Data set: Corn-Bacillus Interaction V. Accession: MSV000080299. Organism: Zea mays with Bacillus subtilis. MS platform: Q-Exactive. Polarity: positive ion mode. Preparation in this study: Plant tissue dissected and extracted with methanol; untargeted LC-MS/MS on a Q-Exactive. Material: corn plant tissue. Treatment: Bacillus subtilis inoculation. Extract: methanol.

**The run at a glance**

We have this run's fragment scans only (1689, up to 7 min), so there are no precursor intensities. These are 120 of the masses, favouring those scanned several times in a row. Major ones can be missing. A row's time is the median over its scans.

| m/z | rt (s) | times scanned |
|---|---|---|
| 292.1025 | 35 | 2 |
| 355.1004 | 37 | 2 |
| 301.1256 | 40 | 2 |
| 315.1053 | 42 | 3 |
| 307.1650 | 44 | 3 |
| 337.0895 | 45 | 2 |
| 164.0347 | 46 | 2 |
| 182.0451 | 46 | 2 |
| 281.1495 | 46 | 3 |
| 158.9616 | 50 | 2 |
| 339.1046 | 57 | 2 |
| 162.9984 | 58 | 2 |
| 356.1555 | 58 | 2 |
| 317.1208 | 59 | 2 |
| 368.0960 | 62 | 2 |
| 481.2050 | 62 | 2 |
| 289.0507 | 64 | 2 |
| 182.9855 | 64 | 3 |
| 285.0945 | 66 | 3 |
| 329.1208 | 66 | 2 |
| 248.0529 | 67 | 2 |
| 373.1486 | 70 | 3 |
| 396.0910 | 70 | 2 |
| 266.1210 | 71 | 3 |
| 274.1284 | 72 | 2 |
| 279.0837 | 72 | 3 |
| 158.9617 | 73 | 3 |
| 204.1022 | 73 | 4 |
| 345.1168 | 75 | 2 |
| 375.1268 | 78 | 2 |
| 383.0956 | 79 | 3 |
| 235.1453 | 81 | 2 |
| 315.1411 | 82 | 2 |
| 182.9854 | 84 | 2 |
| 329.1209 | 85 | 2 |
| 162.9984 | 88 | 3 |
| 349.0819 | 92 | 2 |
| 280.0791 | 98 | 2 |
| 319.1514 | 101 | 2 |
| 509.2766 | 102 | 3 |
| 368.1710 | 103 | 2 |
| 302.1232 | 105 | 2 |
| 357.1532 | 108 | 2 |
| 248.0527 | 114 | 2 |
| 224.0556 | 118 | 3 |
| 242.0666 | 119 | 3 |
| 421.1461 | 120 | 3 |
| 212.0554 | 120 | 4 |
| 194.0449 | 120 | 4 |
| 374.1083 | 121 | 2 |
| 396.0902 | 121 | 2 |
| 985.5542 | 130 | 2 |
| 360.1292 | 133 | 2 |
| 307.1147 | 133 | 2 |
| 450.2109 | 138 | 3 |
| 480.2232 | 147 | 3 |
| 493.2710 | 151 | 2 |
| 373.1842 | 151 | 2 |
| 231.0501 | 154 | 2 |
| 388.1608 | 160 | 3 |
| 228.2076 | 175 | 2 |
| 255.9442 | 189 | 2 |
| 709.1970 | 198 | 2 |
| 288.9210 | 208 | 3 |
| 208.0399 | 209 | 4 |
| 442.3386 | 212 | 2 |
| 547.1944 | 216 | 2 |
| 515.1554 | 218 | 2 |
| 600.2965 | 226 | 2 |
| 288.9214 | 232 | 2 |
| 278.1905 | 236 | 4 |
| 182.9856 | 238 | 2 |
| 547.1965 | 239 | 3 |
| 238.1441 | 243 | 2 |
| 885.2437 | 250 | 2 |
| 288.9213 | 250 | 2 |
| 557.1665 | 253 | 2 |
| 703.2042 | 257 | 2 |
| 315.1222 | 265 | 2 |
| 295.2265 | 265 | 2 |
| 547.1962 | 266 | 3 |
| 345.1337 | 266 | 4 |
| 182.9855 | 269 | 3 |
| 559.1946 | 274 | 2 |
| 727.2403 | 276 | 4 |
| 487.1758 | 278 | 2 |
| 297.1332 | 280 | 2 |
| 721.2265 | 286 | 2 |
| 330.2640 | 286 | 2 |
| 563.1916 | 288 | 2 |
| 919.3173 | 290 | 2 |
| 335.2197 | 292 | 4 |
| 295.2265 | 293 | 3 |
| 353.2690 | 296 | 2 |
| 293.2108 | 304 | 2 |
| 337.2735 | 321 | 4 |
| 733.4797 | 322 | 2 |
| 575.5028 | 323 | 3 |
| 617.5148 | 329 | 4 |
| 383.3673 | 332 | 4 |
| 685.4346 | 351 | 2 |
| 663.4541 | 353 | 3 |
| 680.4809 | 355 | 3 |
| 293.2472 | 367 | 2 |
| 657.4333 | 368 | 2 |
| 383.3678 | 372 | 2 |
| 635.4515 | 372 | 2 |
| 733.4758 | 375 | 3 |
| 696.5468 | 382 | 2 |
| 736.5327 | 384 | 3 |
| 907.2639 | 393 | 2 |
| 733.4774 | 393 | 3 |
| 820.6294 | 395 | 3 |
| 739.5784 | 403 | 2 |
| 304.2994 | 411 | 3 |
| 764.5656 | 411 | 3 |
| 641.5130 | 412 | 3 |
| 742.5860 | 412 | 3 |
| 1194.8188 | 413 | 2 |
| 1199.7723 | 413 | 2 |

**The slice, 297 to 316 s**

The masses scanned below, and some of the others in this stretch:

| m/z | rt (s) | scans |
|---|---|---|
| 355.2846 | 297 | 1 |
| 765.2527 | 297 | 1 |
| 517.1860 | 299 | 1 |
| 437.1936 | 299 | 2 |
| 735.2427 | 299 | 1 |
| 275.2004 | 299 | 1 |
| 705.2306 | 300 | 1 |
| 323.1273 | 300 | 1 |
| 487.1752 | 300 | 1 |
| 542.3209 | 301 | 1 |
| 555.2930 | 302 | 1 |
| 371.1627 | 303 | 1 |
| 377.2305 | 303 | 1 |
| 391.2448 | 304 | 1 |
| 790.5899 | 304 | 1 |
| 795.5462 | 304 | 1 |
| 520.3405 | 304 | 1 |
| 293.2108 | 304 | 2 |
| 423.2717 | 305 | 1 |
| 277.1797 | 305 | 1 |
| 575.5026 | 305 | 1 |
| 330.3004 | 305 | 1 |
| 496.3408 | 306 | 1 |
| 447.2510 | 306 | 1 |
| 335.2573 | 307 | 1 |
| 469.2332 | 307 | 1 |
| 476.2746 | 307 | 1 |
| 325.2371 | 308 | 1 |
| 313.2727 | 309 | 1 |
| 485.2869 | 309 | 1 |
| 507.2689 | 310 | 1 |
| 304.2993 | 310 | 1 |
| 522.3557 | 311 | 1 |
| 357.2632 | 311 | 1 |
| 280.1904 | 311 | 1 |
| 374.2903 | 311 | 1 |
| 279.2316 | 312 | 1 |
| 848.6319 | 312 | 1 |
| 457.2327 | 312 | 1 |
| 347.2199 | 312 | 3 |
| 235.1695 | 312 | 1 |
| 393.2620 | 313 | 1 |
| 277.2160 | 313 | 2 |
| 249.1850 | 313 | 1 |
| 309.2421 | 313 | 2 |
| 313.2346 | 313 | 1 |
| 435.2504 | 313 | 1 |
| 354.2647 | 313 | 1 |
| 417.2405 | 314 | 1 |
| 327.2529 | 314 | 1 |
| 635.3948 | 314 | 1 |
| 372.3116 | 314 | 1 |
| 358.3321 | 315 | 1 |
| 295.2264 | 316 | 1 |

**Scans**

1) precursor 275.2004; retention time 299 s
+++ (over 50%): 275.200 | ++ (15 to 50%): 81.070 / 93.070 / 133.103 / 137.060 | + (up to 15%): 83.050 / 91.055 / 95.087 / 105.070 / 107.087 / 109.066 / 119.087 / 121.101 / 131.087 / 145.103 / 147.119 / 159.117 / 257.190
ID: Composition C18H27O2+; not identified further. A better scan would help confirm this.

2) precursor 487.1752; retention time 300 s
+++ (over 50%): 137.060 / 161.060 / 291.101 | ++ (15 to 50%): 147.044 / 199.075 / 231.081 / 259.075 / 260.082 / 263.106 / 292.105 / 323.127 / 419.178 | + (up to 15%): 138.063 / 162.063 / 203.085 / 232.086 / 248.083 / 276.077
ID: C29H27O7+; most likely C29H26O7 as [M+H]+. No structure assigned. (p = 0.88).
Peak formulas, by exact mass:
  323.127 C20H19O4+ loss of C9H8O3
  291.101 C19H15O3+ loss of C10H12O4
  276.077 C18H12O3+•
  263.106 C18H15O2+
  260.082 C18H12O2+•
  259.075 C18H11O2+
  231.081 C17H11O+
  203.085 C16H11+
  199.075 C13H11O2+
  161.060 C10H9O2+
  147.044 C9H7O2+
  137.060 C8H9O2+

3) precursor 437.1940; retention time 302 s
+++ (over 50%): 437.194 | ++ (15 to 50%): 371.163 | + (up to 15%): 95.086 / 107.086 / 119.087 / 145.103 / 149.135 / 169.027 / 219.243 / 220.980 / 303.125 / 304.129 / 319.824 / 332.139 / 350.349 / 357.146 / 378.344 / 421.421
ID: Ion formula probably C24H30NaO6+. A better scan would help confirm this. (p = 0.85).
Candidates for C24H30O6 [M+Na]+, with the chance of each:
  0.07 Dimethyldibenzylidene sorbitol, Cc1ccc(C2OC3COC(c4ccc(C)c(C)c4)OC3C(C(O)CO)O2)cc1C
  0.03 CCc1ccc(C2OC3COC(c4ccc(CC)cc4)OC3C(C(O)CO)O2)cc1
  0.90 something else

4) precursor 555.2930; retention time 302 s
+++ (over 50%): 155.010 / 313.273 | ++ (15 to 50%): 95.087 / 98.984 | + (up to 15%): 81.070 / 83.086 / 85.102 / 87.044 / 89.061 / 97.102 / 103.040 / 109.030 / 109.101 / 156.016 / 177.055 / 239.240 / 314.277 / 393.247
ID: Likely the lipid LPI 16:0 (C25H49O12P, [M+H-H2O]+). (p = 0.80).
Peak formulas, by exact mass:
  393.247 C19H37O8+ loss of C6H11O3P
  313.273 C19H37O3+
  177.055 C10H9O3+
  155.010 C3H8O5P+
  109.101 C8H13+
  98.984 H4O4P+
  97.102 C7H13+
  95.087 C7H11+
  89.061 C4H9O2+
  87.044 C4H7O2+
  85.102 C6H13+
  83.086 C6H11+
  81.070 C6H9+

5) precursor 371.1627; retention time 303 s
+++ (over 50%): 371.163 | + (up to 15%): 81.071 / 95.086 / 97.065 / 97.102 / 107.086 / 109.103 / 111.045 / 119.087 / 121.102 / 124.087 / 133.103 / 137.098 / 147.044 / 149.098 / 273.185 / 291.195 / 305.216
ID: Precursor loses HPO3 to 291.195, H3PO4 to 273.185. Low-mass fragments fit 124.087 C6H10N3+, 107.086 C8H11+, 97.065 C6H9O+, 95.086 C7H11+.

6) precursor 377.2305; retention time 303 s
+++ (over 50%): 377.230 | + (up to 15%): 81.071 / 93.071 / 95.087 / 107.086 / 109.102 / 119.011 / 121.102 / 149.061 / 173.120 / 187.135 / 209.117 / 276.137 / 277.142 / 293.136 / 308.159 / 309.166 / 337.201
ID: Ion formula probably C20H34NaO5+. (p = 0.83).
Peak formulas, by exact mass:
  377.230 C20H34NaO5+ (precursor)
  309.166 C15H26NaO5+ loss of C5H8
  293.136 C14H22NaO5+ loss of C6H12
  209.117 C12H17O3+ loss of C8H17NaO2
  121.102 C9H13+
  109.102 C8H13+
  107.086 C8H11+
  95.087 C7H11+
  93.071 C7H9+
  81.071 C6H9+

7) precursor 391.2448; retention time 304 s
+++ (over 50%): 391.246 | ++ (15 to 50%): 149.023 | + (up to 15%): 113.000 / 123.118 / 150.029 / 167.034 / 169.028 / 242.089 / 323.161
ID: Ion formula probably C21H36NaO5+. (p = 0.72).
Peak formulas, by exact mass:
  391.246 C21H36NaO5+ (precursor)
  167.034 C8H7O4+
  149.023 C8H5O3+

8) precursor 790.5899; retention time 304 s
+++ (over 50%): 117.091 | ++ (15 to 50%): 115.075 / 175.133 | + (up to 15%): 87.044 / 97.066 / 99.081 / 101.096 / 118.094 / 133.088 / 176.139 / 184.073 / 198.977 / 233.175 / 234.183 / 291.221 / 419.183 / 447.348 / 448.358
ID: Likely CC(O)COC(C)COC(C)COC(C)COC(C)COC(C)COC(C)COC(C)COC(C)COC(C)COC(C)COC(C)COC(C)CO (C39H80O14, [M+NH4]+). (p = 0.75). Likely class: Organooxygen compounds.
Candidates for C39H80O14 [M+NH4]+, with the chance of each:
  0.75 CC(O)COC(C)COC(C)COC(C)COC(C)COC(C)COC(C)COC(C)COC(C)COC(C)COC(C)COC(C)COC(C)CO
  0.25 something else
Peak formulas, by exact mass:
  233.175 C12H25O4+
  175.133 C9H19O3+
  117.091 C6H13O2+
  115.075 C6H11O2+
  99.081 C6H11O+

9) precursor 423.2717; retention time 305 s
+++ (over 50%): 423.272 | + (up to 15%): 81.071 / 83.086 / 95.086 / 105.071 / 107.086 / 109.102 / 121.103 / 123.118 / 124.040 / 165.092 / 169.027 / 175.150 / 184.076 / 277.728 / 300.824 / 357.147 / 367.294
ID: Ion formula probably C24H39O6+. A better scan would help confirm this.

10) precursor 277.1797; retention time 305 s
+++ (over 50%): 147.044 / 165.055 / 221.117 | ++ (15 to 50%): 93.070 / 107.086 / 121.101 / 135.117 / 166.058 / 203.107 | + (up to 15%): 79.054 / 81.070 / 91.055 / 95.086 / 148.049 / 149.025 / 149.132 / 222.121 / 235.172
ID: Tentatively 3,5-Di-tert-butyl-4-hydroxycinnamic acid, (E)-, CC(C)(C)c1cc(C=CC(=O)O)cc(C(C)(C)C)c1O (C17H24O3, [M+H]+). (p = 0.70).
Candidates for C17H24O3 [M+H]+, with the chance of each:
  0.70 3,5-Di-tert-butyl-4-hydroxycinnamic acid, (E)-, CC(C)(C)c1cc(C=CC(=O)O)cc(C(C)(C)C)c1O
  0.30 something else
Peak formulas, by exact mass:
  221.117 C13H17O3+ loss of C4H8
  203.107 C13H15O2+ loss of C4H10O
  165.055 C9H9O3+ loss of C8H16
  149.132 C11H17+ loss of C6H8O3
  147.044 C9H7O2+ loss of C8H18O
  135.117 C10H15+ loss of C7H10O3
  121.101 C9H13+ loss of C8H12O3
  107.086 C8H11+ loss of C9H14O3
  95.086 C7H11+ loss of C10H14O3
  93.070 C7H9+ loss of C10H16O3
  91.055 C7H7+ loss of C10H18O3
  81.070 C6H9+ loss of C11H16O3
  79.054 C6H7+ loss of C11H18O3

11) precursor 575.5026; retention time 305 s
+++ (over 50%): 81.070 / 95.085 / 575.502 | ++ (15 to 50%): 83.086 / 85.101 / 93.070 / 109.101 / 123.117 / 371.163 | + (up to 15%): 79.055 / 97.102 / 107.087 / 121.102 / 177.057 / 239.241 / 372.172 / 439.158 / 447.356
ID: C37H67O4+; most likely C37H68O5 as [M+H-H2O]+. No structure assigned. (p = 0.90). Likely class: Glycerolipids.
Peak formulas, by exact mass:
  575.502 C37H67O4+ (precursor)
  123.117 C9H15+
  109.101 C8H13+
  97.102 C7H13+
  95.085 C7H11+
  93.070 C7H9+
  85.101 C6H13+
  83.086 C6H11+
  81.070 C6H9+
  79.055 C6H7+

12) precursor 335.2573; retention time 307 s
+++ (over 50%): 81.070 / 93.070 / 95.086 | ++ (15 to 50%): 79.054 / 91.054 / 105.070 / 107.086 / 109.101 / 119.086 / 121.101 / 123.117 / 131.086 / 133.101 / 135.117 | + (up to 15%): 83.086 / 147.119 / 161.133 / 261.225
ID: Low-mass fragments fit 161.133 C12H17+, 135.117 C10H15+, 133.101 C10H13+, 131.086 C10H11+, 123.117 C9H15+, 121.101 C9H13+, 119.086 C9H11+, 109.101 C8H13+, 107.086 C8H11+, 105.070 C8H9+, 95.086 C7H11+, 93.070 C7H9+, 91.054 C7H7+, 83.086 C6H11+, 81.070 C6H9+, 79.054 C6H7+. Tentative formulas, best first: C21H35O3+, score 0.47.

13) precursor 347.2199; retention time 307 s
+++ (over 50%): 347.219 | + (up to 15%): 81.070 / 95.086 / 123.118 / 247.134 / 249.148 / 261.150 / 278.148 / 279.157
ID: C19H32NaO4+; most likely C19H32O4 as [M+Na]+. No structure assigned. A better scan would help confirm this. (p = 0.76).
Peak formulas, by exact mass:
  347.219 C19H32NaO4+ (precursor)
  279.157 C14H24NaO4+ loss of C5H8
  249.148 C15H21O3+
  95.086 C7H11+
  81.070 C6H9+

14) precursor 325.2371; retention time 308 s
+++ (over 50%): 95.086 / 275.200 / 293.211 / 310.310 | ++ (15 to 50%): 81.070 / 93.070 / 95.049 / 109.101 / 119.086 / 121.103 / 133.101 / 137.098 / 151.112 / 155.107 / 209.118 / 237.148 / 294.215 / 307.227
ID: Elutes with scan 13, and the two masses fit one molecule, C19H32O4, as [M+Na]+ there and [M+H]+ here. So this ion is probably C19H33O4+.
Peak formulas, by exact mass:
  307.227 C19H31O3+ loss of H2O
  293.211 C18H29O3+ loss of CH4O
  275.200 C18H27O2+
  237.148 C14H21O3+ loss of C5H12O
  209.118 C12H17O3+ loss of C7H16O
  155.107 C9H15O2+ loss of C10H18O2
  151.112 C10H15O+ loss of C9H18O3
  133.101 C10H13+ loss of C9H20O4
  119.086 C9H11+
  109.101 C8H13+
  95.086 C7H11+
  95.049 C6H7O+
  93.070 C7H9+
  81.070 C6H9+

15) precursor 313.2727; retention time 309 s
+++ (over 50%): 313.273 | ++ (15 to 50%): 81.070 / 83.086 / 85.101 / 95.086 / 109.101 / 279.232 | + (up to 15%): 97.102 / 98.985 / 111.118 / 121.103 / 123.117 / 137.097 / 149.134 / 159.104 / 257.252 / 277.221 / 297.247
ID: Tentatively the lipid MG 16:0 (C19H38O4, [M+H-H2O]+). (p = 0.53).
Peak formulas, by exact mass:
  313.273 C19H37O3+ (precursor)
  279.232 C18H31O2+
  123.117 C9H15+ loss of C10H22O3
  109.101 C8H13+
  97.102 C7H13+
  95.086 C7H11+
  85.101 C6H13+
  83.086 C6H11+
  81.070 C6H9+

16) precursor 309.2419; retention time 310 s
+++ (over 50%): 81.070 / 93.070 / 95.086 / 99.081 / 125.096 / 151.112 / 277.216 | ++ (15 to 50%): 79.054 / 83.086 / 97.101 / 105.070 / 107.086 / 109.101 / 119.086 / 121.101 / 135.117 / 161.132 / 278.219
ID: Likely the lipid FA 18:3;O methyl ester (C19H32O3, [M+H]+). (p = 0.73).
Peak formulas, by exact mass:
  277.216 C18H29O2+ loss of CH4O
  161.132 C12H17+ loss of C7H16O3
  151.112 C10H15O+ loss of C9H18O2
  135.117 C10H15+ loss of C9H18O3
  125.096 C8H13O+ loss of C11H20O2
  121.101 C9H13+ loss of C10H20O3
  119.086 C9H11+ loss of C10H22O3
  109.101 C8H13+
  107.086 C8H11+
  105.070 C8H9+
  99.081 C6H11O+
  97.101 C7H13+
  95.086 C7H11+
  93.070 C7H9+
  83.086 C6H11+
  81.070 C6H9+
  79.054 C6H7+

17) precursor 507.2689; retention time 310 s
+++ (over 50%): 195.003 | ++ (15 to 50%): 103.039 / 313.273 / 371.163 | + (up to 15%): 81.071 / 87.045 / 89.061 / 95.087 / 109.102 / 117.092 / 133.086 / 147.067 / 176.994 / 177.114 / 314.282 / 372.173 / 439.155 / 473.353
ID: Likely the lipid LPG 16:0 (C22H45O9P, [M+Na]+). (p = 0.72).
Peak formulas, by exact mass:
  313.273 C19H37O3+ loss of C3H8NaO6P
  195.003 C3H9NaO6P+
  133.086 C6H13O3+
  117.092 C6H13O2+
  103.039 C4H7O3+
  95.087 C7H11+
  89.061 C4H9O2+
  87.045 C4H7O2+

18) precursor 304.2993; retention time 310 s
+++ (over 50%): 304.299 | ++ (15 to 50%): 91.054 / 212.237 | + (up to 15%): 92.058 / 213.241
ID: [M]+ of C21H38N; a weak lead is Benzododecinium, CCCCCCCCCCCC[N+](C)(C)Cc1ccccc1 or something close to it. (p = 0.67). Likely class: Benzene and substituted derivatives.
Peak formulas, by exact mass:
  304.299 C21H38N+ (precursor)
  212.237 C14H30N+ loss of C7H8
  91.054 C7H7+

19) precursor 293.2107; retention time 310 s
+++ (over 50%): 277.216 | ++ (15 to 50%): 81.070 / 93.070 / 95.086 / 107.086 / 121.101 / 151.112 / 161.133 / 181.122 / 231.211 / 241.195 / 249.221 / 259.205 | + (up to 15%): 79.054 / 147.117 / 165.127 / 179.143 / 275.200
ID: Ion formula probably C18H29O3+. (p = 0.77).
Peak formulas, by exact mass:
  275.200 C18H27O2+ loss of H2O
  249.221 C17H29O+ loss of CO2
  231.211 C17H27+ loss of CH2O3
  181.122 C11H17O2+ loss of C7H12O
  179.143 C12H19O+ loss of C6H10O2
  165.127 C11H17O+ loss of C7H12O2
  161.133 C12H17+ loss of C6H12O3
  151.112 C10H15O+ loss of C8H14O2
  147.117 C11H15+ loss of C7H14O3
  121.101 C9H13+ loss of C9H16O3
  107.086 C8H11+ loss of C10H18O3
  95.086 C7H11+ loss of C11H18O3
  93.070 C7H9+
  81.070 C6H9+
  79.054 C6H7+

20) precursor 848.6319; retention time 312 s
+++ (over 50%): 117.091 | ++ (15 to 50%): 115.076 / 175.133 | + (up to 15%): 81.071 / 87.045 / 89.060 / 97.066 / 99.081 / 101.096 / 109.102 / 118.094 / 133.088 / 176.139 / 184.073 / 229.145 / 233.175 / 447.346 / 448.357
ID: Likely CC(O)COC(C)COC(C)COC(C)COC(C)COC(C)COC(C)COC(C)COC(C)COC(C)COC(C)COC(C)COC(C)COC(C)CO (C42H86O15, [M+NH4]+). (p = 0.77). Likely class: Organooxygen compounds.
Candidates for C42H86O15 [M+NH4]+, with the chance of each:
  0.77 CC(O)COC(C)COC(C)COC(C)COC(C)COC(C)COC(C)COC(C)COC(C)COC(C)COC(C)COC(C)COC(C)COC(C)CO
  0.23 something else
Peak formulas, by exact mass:
  447.346 C28H47O4+
  233.175 C12H25O4+
  175.133 C9H19O3+
  117.091 C6H13O2+
  115.076 C6H11O2+
  101.096 C6H13O+
  99.081 C6H11O+
  89.060 C4H9O2+ (piece *COC(C)CO)

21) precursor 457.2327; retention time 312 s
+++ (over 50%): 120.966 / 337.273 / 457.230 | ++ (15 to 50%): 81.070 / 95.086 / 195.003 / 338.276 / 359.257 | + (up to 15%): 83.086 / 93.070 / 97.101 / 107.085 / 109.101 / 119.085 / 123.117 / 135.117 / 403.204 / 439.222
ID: C21H39NaO7P+; most likely C21H39O7P as [M+Na]+. No structure assigned. (p = 0.98). Likely class: Glycerophospholipids.
Peak formulas, by exact mass:
  457.230 C21H39NaO7P+ (precursor)
  439.222 C21H37NaO6P+ loss of H2O
  359.257 C21H36NaO3+ loss of H3PO4
  337.273 C19H38NaO3+ loss of C2HO4P
  195.003 C3H9NaO6P+
  135.117 C10H15+
  123.117 C9H15+
  119.085 C9H11+
  109.101 C8H13+
  107.085 C8H11+
  97.101 C7H13+
  95.086 C7H11+
  93.070 C7H9+
  83.086 C6H11+
  81.070 C6H9+

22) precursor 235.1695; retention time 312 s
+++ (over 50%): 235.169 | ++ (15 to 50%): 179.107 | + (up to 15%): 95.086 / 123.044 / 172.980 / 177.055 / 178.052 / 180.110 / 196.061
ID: Likely 3,5-Ditert-butyl-4-hydroxybenzaldehyde, CC(C)(C)c1cc(C=O)cc(C(C)(C)C)c1O (C15H22O2, [M+H]+). (p = 0.90).
Candidates for C15H22O2 [M+H]+, with the chance of each:
  0.90 3,5-Ditert-butyl-4-hydroxybenzaldehyde, CC(C)(C)c1cc(C=O)cc(C(C)(C)C)c1O
  0.05 3,5-Di-tert-butylsalicylaldehyde, CC(C)(C)c1cc(C=O)c(O)c(C(C)(C)C)c1
  0.05 something else
Peak formulas, by exact mass:
  235.169 C15H23O2+ (precursor)
  179.107 C11H15O2+ (piece *c1cc(C=O)cc(C(C)(C)C)c1O)
  123.044 C7H7O2+ loss of C8H16

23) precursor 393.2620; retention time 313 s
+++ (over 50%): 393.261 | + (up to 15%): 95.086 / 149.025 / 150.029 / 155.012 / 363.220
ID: Ion formula probably C21H38NaO5+. Another ion of the same compound would help confirm this.

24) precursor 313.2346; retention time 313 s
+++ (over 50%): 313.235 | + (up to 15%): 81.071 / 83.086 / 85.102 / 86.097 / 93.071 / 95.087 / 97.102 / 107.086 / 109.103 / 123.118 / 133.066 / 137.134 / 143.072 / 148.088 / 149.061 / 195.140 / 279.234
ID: Low-mass fragments fit 107.086 C8H11+, 93.071 C7H9+, 86.097 C5H12N+, 85.102 C6H13+, 83.086 C6H11+.

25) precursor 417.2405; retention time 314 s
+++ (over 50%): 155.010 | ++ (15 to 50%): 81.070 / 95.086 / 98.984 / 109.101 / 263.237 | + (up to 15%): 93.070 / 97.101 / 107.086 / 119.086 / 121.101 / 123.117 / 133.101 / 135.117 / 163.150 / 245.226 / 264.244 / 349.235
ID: Ion formula probably C21H38O6P+. (p = 0.64).
Candidates for C21H37O6P [M+H]+, with the chance of each:
  0.43 CPA(18:2(9Z,12Z)/0:0), CCCCCC=CCC=CCCCCCCCC(=O)OCC1COP(=O)(O)O1
  0.57 something else
Peak formulas, by exact mass:
  263.237 C18H31O+ loss of C3H7O5P
  245.226 C18H29+ loss of C3H9O6P
  155.010 C3H8O5P+
  135.117 C10H15+
  133.101 C10H13+
  123.117 C9H15+
  121.101 C9H13+
  119.086 C9H11+
  109.101 C8H13+
  107.086 C8H11+
  98.984 H4O4P+
  97.101 C7H13+
  95.086 C7H11+
  93.070 C7H9+
  81.070 C6H9+

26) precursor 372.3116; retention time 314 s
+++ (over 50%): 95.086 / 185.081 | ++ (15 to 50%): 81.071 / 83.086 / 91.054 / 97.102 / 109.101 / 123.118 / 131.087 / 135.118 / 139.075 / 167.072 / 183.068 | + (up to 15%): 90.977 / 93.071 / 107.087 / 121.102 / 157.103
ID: Composition C21H42NO4+; not identified further. (p = 0.99).
Peak formulas, by exact mass:
  185.081 C9H13O4+
  139.075 C8H11O2+
  121.102 C9H13+
  109.101 C8H13+
  97.102 C7H13+
  95.086 C7H11+
  93.071 C7H9+
  91.054 C7H7+
  83.086 C6H11+
  81.071 C6H9+

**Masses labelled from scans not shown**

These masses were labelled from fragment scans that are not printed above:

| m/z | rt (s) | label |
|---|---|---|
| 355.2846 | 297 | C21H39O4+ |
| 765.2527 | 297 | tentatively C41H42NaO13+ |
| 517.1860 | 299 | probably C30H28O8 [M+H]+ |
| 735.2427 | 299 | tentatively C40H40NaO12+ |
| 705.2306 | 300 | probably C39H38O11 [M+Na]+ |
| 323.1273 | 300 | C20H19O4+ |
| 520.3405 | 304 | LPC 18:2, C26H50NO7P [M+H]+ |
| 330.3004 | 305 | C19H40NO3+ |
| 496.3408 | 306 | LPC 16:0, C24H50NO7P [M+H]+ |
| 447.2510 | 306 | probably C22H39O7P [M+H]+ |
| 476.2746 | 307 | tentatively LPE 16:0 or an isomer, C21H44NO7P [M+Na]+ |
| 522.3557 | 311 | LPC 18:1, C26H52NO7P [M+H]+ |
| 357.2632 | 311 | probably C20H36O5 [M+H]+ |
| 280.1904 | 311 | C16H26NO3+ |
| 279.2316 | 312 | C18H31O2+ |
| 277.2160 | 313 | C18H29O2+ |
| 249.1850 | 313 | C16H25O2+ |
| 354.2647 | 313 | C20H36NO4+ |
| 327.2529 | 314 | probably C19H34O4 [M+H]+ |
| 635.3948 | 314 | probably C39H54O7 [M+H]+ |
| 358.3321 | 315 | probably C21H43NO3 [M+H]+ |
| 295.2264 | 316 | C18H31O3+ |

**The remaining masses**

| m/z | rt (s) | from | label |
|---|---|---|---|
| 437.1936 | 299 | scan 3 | tentatively C24H30NaO6+ |
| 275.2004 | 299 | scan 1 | probably C18H27O2+ |
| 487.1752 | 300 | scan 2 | probably C29H26O7 [M+H]+ |
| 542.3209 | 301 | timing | probably [M+Na]+ of the molecule that gives 520.3405 (LPC 18:2) |
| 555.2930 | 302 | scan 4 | likely LPI 16:0, C25H49O12P [M+H-H2O]+ |
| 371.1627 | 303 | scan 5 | not assigned |
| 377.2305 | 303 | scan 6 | tentatively C20H34NaO5+ |
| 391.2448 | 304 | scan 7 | tentatively C21H36NaO5+ |
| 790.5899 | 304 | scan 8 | likely CC(O)COC(C)COC(C)COC(C)COC(C)COC(C)COC(C)COC(C)COC(C)COC(C)COC(C)COC(C)COC(C)CO, C39H80O14 [M+NH4]+, usually a lab contaminant |
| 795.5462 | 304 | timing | probably [M+Na]+ of the molecule that gives 790.5899 (C39H80O14), usually a lab contaminant |
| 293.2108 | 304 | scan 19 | tentatively C18H29O3+ |
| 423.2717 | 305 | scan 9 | tentatively C24H39O6+ |
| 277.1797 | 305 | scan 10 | tentatively 3,5-Di-tert-butyl-4-hydroxycinnamic acid, (E)-, C17H24O3 [M+H]+, usually a lab contaminant |
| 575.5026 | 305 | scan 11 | probably C37H68O5 [M+H-H2O]+ |
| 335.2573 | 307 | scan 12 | not assigned |
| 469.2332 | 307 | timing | probably [M+Na]+ of the molecule that gives 447.2510 (C22H39O7P) |
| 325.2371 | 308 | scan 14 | probably C19H32O4 [M+H]+ |
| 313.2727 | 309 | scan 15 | tentatively MG 16:0, C19H38O4 [M+H-H2O]+ |
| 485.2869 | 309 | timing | probably [M+H]+ of the molecule that gives 507.2689 (likely LPG 16:0) |
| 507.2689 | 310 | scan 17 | likely LPG 16:0, C22H45O9P [M+Na]+ |
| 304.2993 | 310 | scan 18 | tentatively Benzododecinium or an isomer, C21H38N [M]+, usually a lab contaminant |
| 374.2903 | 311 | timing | probably [M+NH4]+ of the molecule that gives 357.2632 (C20H36O5) |
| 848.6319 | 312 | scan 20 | likely CC(O)COC(C)COC(C)COC(C)COC(C)COC(C)COC(C)COC(C)COC(C)COC(C)COC(C)COC(C)COC(C)COC(C)CO, C42H86O15 [M+NH4]+, usually a lab contaminant |
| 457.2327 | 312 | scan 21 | probably C21H39O7P [M+Na]+ |
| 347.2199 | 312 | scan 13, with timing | probably [M+Na]+ of the molecule that gives 325.2371 (C19H32O4) |
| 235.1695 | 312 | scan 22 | likely 3,5-Ditert-butyl-4-hydroxybenzaldehyde, C15H22O2 [M+H]+, usually a lab contaminant |
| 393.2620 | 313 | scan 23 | tentatively C21H38NaO5+ |
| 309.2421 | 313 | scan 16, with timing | likely FA 18:3;O methyl ester, C19H32O3 [M+H]+, though it may just be [M+H-H2O]+ of the molecule that gives 327.2529 (C19H34O4) |
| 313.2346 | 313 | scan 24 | not assigned |
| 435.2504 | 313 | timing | probably [M+H]+ of the molecule that gives 457.2327 (C21H39O7P) |
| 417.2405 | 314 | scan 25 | tentatively C21H38O6P+ |
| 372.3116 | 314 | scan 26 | C21H42NO4+ |

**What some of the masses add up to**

- At 304 s, 2 masses probably come from one molecule, likely CC(O)COC(C)COC(C)COC(C)COC(C)COC(C)COC(C)COC(C)COC(C)COC(C)COC(C)COC(C)COC(C)CO (C39H80O14), usually a lab contaminant: 790.5899 [M+NH4]+ and 795.5462 [M+Na]+.
- At 304 s, 2 masses probably come from one molecule, LPC 18:2 (C26H50NO7P): 520.3405 [M+H]+ and 542.3209 [M+Na]+.
- At 306 s, 2 masses probably come from one molecule, C22H39O7P: 447.2510 [M+H]+ and 469.2332 [M+Na]+.
- At 308 s, 2 masses probably come from one molecule, C19H32O4: 325.2371 [M+H]+ and 347.2199 [M+Na]+.
- At 310 s, 2 masses probably come from one molecule, likely LPG 16:0 (C22H45O9P): 507.2689 [M+Na]+ and 485.2869 [M+H]+.
- At 311 s, 2 masses probably come from one molecule, C20H36O5: 357.2632 [M+H]+ and 374.2903 [M+NH4]+.
- At 312 s, 2 masses probably come from one molecule, C21H39O7P: 457.2327 [M+Na]+ and 435.2504 [M+H]+.